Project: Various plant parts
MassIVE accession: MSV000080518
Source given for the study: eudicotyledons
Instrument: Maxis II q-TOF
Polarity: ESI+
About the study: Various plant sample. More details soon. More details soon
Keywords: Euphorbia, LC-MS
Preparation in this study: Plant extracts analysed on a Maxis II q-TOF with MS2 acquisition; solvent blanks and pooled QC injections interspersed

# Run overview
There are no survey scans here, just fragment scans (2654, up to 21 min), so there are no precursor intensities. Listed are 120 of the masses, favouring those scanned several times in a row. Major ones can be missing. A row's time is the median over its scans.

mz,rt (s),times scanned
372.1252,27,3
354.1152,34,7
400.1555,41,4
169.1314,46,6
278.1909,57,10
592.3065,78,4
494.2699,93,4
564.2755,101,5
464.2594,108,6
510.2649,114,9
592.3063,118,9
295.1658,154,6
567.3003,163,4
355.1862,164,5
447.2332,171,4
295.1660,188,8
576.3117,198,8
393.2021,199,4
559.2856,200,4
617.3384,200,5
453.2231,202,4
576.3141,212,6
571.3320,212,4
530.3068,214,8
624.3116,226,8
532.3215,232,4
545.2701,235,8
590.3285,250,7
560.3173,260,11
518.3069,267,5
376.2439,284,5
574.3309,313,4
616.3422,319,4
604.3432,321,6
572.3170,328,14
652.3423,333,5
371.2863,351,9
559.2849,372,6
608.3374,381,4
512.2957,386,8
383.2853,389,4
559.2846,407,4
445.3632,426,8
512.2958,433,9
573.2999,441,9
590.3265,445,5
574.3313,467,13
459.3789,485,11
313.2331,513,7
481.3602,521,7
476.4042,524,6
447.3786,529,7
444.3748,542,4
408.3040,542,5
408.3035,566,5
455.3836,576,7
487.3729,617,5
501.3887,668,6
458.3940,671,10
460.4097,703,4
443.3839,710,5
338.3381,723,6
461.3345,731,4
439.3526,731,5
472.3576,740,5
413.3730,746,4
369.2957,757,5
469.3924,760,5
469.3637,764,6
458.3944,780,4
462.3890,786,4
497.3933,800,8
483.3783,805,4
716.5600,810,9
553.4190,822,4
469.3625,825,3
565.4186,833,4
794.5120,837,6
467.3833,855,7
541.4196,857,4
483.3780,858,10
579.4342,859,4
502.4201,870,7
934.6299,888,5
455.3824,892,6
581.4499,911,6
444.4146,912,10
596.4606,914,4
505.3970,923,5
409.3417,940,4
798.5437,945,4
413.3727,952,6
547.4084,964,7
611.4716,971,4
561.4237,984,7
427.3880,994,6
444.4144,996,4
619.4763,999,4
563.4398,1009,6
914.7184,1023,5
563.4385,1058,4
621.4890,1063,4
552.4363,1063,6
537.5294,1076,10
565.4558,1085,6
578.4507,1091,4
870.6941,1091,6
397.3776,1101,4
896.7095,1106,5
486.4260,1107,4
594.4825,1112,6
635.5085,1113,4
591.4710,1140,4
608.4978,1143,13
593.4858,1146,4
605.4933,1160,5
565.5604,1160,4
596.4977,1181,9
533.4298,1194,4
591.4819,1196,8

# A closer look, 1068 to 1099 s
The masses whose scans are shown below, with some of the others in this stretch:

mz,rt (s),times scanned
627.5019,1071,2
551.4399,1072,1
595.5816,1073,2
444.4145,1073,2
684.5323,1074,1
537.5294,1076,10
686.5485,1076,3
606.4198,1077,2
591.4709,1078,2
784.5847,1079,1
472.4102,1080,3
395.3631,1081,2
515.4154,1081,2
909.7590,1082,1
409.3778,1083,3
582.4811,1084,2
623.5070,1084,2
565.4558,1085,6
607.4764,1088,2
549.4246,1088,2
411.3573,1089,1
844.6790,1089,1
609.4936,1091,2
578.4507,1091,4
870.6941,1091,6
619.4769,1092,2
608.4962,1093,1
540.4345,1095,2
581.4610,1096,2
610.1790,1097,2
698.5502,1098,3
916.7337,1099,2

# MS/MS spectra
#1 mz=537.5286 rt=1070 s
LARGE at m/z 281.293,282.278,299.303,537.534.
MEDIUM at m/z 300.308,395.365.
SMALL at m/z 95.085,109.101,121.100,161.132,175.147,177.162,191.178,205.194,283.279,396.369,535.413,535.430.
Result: [M+H]+ of C34H68N2O2; a weak lead is N-[2-(hexadecanoylamino)ethyl]hexadecanamide, CCCCCCCCCCCCCCCC(=O)NCCNC(=O)CCCCCCCCCCCCCCC or something close to it. (p = 0.62). Likely class: Fatty Acyls. A better scan would help confirm this.
Peak formulas, by exact mass: 537.534: C34H69N2O2+ precursor | 395.365: C24H47N2O2+ | 299.303: C18H39N2O+ | 282.278: C18H36NO+ | 281.293: C18H37N2+ | 205.194: C15H25+ | 177.162: C13H21+ | 109.101: C8H13+ | 95.085: C7H11+

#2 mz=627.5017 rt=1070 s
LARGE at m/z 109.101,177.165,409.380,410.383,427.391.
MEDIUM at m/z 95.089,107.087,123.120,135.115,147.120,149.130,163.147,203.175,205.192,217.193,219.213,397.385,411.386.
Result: Best ion formula, uncertain: C40H67O5+. (p = 0.53).
Peak formulas, by exact mass: 427.391: C30H51O+ | 409.380: C30H49+ | 397.385: C29H49+ | 219.213: C16H27+ | 217.193: C16H25+ | 177.165: C13H21+ | 109.101: C8H13+ | 107.087: C8H11+

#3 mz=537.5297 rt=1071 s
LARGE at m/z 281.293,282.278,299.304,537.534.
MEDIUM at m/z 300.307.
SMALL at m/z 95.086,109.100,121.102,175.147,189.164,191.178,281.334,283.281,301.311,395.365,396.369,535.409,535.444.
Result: [M+H]+ of C34H68N2O2; a weak lead is N-[2-(hexadecanoylamino)ethyl]hexadecanamide, CCCCCCCCCCCCCCCC(=O)NCCNC(=O)CCCCCCCCCCCCCCC or something close to it. (p = 0.64). Likely class: Fatty Acyls.
Peak formulas, by exact mass: 537.534: C34H69N2O2+ precursor | 395.365: C24H47N2O2+ | 299.304: C18H39N2O+ | 282.278: C18H36NO+ | 281.293: C18H37N2+

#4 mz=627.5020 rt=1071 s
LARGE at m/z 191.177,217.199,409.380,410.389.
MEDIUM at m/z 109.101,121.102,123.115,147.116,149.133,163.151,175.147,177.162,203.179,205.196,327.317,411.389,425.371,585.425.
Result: Best ion formula, uncertain: C39H67N2O4+. This ion alone may not settle the call. (p = 0.58).
Peak formulas, by exact mass: 425.371: C25H49N2O3+ | 205.196: C15H25+ | 203.179: C15H23+ | 177.162: C13H21+ | 147.116: C11H15+ | 109.101: C8H13+

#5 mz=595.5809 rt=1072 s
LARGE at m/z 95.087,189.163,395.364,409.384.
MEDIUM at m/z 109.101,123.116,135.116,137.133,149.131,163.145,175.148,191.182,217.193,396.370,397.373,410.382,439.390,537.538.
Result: Tentative formulas, best first: C42H75O+, score 0.50. Top candidate: [M+H]+ of C42H74O. Assuming C42H75O+: assigned product ions: 537.538 C39H69+, 439.390 C31H51O+, 409.384 C30H49+, 395.364 C29H47+, 217.193 C16H25+, 189.163 C14H21+, 137.133 C10H17+, 109.101 C8H13+, 95.087 C7H11+.

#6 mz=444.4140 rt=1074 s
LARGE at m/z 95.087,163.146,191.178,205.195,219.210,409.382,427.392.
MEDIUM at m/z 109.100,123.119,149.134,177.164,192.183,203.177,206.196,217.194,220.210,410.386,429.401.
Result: Ion formula C30H54NO+; adduct and structure open. (p = 1.00).
Peak formulas, by exact mass: 427.392: C30H51O+ | 409.382: C30H49+ | 219.210: C16H27+ | 217.194: C16H25+ | 205.195: C15H25+ | 203.177: C15H23+ | 177.164: C13H21+ | 109.100: C8H13+ | 95.087: C7H11+

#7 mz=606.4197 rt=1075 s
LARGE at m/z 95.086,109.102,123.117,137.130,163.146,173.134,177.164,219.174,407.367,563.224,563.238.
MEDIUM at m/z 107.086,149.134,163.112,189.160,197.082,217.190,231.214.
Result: Fragments with one fitting formula: 109.102 C8H13+, 107.086 C8H11+, 95.086 C7H11+.

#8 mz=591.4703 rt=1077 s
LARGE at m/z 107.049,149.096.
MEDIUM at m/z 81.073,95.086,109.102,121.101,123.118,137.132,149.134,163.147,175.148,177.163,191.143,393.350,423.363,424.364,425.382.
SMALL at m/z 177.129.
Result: Fragments with one fitting formula: 109.102 C8H13+, 95.086 C7H11+.

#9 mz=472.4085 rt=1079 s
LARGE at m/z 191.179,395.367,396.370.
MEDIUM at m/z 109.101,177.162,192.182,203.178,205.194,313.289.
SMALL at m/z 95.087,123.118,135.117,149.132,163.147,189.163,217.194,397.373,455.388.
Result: Ion C31H54NO2+, likely [M+NH4]+ of C31H50O2; structure open. (p = 0.98).
Peak formulas, by exact mass: 455.388: C31H51O2+ | 395.367: C29H47+ | 313.289: C23H37+ | 217.194: C16H25+ | 205.194: C15H25+ | 203.178: C15H23+ | 189.163: C14H21+ | 177.162: C13H21+ | 109.101: C8H13+

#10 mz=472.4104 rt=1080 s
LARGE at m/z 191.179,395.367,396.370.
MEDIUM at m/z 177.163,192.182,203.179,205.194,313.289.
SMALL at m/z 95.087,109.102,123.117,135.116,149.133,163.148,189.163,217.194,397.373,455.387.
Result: Ion C31H54NO2+, likely [M+NH4]+ of C31H50O2; structure open. (p = 0.98).
Peak formulas, by exact mass: 455.387: C31H51O2+ | 395.367: C29H47+ | 313.289: C23H37+ | 217.194: C16H25+ | 205.194: C15H25+ | 203.179: C15H23+ | 189.163: C14H21+ | 177.163: C13H21+ | 109.102: C8H13+ | 95.087: C7H11+

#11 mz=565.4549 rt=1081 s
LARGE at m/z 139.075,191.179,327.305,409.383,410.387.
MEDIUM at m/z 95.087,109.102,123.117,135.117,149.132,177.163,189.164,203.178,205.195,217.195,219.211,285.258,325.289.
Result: Ion C38H61O3+, likely [M+H]+ of C38H60O3; structure open. A better scan would help confirm this. (p = 0.77).
Peak formulas, by exact mass: 409.383: C30H49+ | 327.305: C24H39+ | 325.289: C24H37+ | 285.258: C21H33+ | 219.211: C16H27+ | 217.195: C16H25+ | 205.195: C15H25+ | 203.178: C15H23+ | 189.164: C14H21+ | 177.163: C13H21+ | 139.075: C8H11O2+ | 109.102: C8H13+ | 95.087: C7H11+

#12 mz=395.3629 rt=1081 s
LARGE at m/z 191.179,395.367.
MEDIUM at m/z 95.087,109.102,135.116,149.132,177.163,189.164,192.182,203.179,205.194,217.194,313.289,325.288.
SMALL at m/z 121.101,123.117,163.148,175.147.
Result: Fragments with one fitting formula: 109.102 C8H13+, 95.087 C7H11+. Tentative formulas, best first: C24H47N2O2+, score 0.48.

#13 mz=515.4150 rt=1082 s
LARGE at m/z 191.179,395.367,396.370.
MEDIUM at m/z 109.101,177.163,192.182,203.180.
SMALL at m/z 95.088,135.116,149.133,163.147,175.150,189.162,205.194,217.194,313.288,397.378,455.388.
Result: Tentative formulas, best first: C33H55O4+, score 0.16; C30H59O4S+, score 0.11.

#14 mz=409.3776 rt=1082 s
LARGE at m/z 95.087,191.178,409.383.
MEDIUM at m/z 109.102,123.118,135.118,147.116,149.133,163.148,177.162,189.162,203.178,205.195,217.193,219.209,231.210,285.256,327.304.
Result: Ion formula C30H49+; adduct and structure open. (p = 1.00).
Peak formulas, by exact mass: 409.383: C30H49+ precursor | 327.304: C24H39+ | 285.256: C21H33+ | 231.210: C17H27+ | 219.209: C16H27+ | 217.193: C16H25+ | 205.195: C15H25+ | 203.178: C15H23+ | 189.162: C14H21+ | 177.162: C13H21+ | 147.116: C11H15+ | 109.102: C8H13+ | 95.087: C7H11+

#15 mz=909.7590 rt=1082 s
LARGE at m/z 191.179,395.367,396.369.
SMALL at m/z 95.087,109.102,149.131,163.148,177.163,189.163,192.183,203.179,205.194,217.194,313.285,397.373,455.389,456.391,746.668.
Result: Elutes with scan 9, and the two masses fit one molecule, C31H50O2, as [M+NH4]+ there and [2M+H]+ here. Without that clue: Best ion formula, uncertain: C57H101N2O6+. This ion alone may not settle the call. (p = 0.73).
Peak formulas, by exact mass: 455.389: C31H51O2+ | 217.194: C16H25+ | 205.194: C15H25+ | 203.179: C15H23+ | 189.163: C14H21+ | 177.163: C13H21+

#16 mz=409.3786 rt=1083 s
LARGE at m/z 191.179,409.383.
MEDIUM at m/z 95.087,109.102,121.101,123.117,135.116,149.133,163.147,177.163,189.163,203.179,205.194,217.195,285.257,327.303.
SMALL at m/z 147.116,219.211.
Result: Ion formula C30H49+; adduct and structure open. (p = 1.00).
Peak formulas, by exact mass: 409.383: C30H49+ precursor | 327.303: C24H39+ | 285.257: C21H33+ | 219.211: C16H27+ | 217.195: C16H25+ | 205.194: C15H25+ | 203.179: C15H23+ | 189.163: C14H21+ | 177.163: C13H21+ | 147.116: C11H15+ | 109.102: C8H13+ | 95.087: C7H11+

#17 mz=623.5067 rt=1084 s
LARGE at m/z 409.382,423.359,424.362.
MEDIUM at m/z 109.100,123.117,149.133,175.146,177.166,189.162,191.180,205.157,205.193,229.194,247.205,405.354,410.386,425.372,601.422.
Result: Unknown.

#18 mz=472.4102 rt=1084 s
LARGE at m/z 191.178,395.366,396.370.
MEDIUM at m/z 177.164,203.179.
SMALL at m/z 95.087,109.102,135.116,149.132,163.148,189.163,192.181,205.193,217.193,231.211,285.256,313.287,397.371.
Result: Ion C31H54NO2+, likely [M+NH4]+ of C31H50O2; structure open. (p = 0.98).
Peak formulas, by exact mass: 395.366: C29H47+ | 313.287: C23H37+ | 217.193: C16H25+ | 205.193: C15H25+ | 203.179: C15H23+ | 189.163: C14H21+ | 177.164: C13H21+ | 109.102: C8H13+ | 95.087: C7H11+

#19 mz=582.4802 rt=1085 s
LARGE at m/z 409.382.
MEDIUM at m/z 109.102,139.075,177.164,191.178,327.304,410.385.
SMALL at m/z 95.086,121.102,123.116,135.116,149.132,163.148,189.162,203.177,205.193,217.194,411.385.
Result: Elutes with scan 11, and together they fit one molecule, C38H60O3, as [M+H]+ there and [M+NH4]+ here. Without that clue: Fragments with one fitting formula: 109.102 C8H13+, 95.086 C7H11+.

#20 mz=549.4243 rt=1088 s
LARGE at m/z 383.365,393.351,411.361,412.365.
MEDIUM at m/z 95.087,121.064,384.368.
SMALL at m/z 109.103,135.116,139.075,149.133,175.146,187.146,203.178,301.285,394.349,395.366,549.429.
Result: Fragments with one fitting formula: 95.087 C7H11+. Tentative formulas, best first: C32H57N2O5+, score 0.20.

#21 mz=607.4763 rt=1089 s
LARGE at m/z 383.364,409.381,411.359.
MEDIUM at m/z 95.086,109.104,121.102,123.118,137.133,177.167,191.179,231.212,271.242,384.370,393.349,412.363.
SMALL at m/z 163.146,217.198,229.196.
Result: Fragments with one fitting formula: 137.133 C10H17+, 95.086 C7H11+.

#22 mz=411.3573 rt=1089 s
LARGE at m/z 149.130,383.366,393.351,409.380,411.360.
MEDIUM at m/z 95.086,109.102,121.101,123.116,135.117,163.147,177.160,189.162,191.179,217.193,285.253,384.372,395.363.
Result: Best ion formula, uncertain: C29H47O+. A better scan would help confirm this. (p = 0.64).
Peak formulas, by exact mass: 411.360: C29H47O+ precursor | 393.351: C29H45+ | 383.366: C28H47+ | 217.193: C16H25+ | 189.162: C14H21+ | 109.102: C8H13+ | 95.086: C7H11+

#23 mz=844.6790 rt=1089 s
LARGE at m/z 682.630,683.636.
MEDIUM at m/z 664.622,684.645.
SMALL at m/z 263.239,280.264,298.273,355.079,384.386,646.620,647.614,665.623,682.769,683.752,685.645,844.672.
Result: Ion C48H94NO10+, likely [M+H]+ of C48H93NO10; structure open. (p = 0.94). Likely class: Sphingolipids.
Peak formulas, by exact mass: 684.645: C42H86NO5+ | 682.630: C42H84NO5+ | 664.622: C42H82NO4+

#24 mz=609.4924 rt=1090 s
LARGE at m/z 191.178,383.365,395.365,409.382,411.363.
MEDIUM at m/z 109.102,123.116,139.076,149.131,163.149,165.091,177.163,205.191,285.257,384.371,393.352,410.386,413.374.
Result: Fragments with one fitting formula: 109.102 C8H13+. Tentative formulas, best first: C40H65O4+, score 0.09.

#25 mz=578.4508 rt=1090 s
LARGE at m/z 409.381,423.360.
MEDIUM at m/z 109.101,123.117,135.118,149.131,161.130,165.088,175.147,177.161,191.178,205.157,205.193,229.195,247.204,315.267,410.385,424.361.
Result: Best ion formula, uncertain: C38H60NO3+. A better scan would help confirm this. (p = 0.59).
Peak formulas, by exact mass: 423.360: C30H47O+ | 409.381: C30H49+ | 315.267: C22H35O+ | 247.204: C17H27O+ | 229.195: C17H25+ | 205.193: C15H25+ | 205.157: C14H21O+ | 177.161: C13H21+ | 109.101: C8H13+

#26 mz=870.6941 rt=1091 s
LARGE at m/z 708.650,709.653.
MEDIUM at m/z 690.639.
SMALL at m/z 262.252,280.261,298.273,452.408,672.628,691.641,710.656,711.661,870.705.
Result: Ion C50H96NO10+, likely [M+H]+ of C50H95NO10; structure open. (p = 0.78).
Peak formulas, by exact mass: 870.705: C50H96NO10+ precursor | 708.650: C44H86NO5+ | 690.639: C44H84NO4+

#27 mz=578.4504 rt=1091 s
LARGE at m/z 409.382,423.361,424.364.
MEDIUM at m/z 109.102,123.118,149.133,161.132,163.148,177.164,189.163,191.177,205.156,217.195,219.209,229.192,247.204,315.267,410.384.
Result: Best ion formula, uncertain: C38H60NO3+. A better scan would help confirm this. (p = 0.58).
Peak formulas, by exact mass: 423.361: C30H47O+ | 409.382: C30H49+ | 315.267: C22H35O+ | 247.204: C17H27O+ | 229.192: C17H25+ | 219.209: C16H27+ | 217.195: C16H25+ | 205.156: C14H21O+ | 189.163: C14H21+ | 177.164: C13H21+ | 109.102: C8H13+

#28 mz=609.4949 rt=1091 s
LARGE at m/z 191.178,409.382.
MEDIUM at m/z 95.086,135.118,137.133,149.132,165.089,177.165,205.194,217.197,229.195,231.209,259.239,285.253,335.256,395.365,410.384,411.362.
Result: Fragments with one fitting formula: 137.133 C10H17+, 95.086 C7H11+.

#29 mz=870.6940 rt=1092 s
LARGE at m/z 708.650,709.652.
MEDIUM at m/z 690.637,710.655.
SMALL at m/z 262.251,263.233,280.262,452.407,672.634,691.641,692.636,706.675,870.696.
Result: Ion C50H96NO10+, likely [M+H]+ of C50H95NO10; structure open. (p = 0.78).
Peak formulas, by exact mass: 870.696: C50H96NO10+ precursor | 709.652: C48H85O3+ | 708.650: C44H86NO5+ | 690.637: C44H84NO4+

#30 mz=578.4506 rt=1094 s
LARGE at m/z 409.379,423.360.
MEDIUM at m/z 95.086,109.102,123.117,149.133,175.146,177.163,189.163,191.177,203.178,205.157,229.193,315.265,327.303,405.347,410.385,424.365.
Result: Best ion formula, uncertain: C38H60NO3+. A better scan would help confirm this. (p = 0.71).
Peak formulas, by exact mass: 423.360: C30H47O+ | 409.379: C30H49+ | 405.347: C30H45+ | 327.303: C24H39+ | 315.265: C22H35O+ | 229.193: C17H25+ | 205.157: C14H21O+ | 203.178: C15H23+ | 189.163: C14H21+ | 177.163: C13H21+ | 109.102: C8H13+ | 95.086: C7H11+

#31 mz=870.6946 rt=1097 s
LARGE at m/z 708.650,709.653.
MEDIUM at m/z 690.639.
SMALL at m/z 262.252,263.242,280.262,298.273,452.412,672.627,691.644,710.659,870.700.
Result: Ion C50H96NO10+, likely [M+H]+ of C50H95NO10; structure open. (p = 0.78).
Peak formulas, by exact mass: 870.700: C50H96NO10+ precursor | 708.650: C44H86NO5+ | 690.639: C44H84NO4+ | 280.262: C18H34NO+

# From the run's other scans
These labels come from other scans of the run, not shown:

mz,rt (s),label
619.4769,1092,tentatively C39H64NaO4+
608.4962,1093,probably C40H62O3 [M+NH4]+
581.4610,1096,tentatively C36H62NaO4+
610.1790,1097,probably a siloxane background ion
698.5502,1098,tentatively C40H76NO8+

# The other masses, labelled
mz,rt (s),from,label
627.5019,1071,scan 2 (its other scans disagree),tentatively C40H67O5+
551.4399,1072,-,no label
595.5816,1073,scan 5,no label
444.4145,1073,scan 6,C30H54NO+
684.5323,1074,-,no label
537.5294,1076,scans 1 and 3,"tentatively N-[2-(hexadecanoylamino)ethyl]hexadecanamide or an isomer, C34H68N2O2 [M+H]+, usually a lab contaminant"
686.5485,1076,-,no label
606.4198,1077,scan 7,no label
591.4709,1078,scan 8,no label
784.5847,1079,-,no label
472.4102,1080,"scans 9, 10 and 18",probably C31H50O2 [M+NH4]+
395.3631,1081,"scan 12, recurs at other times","no label (perhaps background, or a peak's tail)"
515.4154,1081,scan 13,no label
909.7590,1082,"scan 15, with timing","tentatively C57H101N2O6+, though it may just be [2M+H]+ of the molecule that gives 472.4102 (C31H50O2)"
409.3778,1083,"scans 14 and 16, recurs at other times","C30H49+ (perhaps background, or a peak's tail)"
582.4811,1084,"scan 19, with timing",probably [M+NH4]+ of the molecule that gives 565.4558 (C38H60O3)
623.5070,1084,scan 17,no label
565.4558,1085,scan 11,probably C38H60O3 [M+H]+
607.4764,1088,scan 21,no label
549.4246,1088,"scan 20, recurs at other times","no label (perhaps background, or a peak's tail)"
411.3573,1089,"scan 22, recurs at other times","tentatively C29H47O+ (perhaps background, or a peak's tail)"
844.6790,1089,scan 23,probably C48H93NO10 [M+H]+
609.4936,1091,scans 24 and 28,no label
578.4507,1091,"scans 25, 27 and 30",tentatively C38H60NO3+
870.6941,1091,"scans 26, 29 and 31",probably C50H95NO10 [M+H]+
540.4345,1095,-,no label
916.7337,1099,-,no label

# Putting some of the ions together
- At 1085 s, 2 masses probably come from one molecule, C38H60O3: 565.4558 [M+H]+ and 582.4811 [M+NH4]+.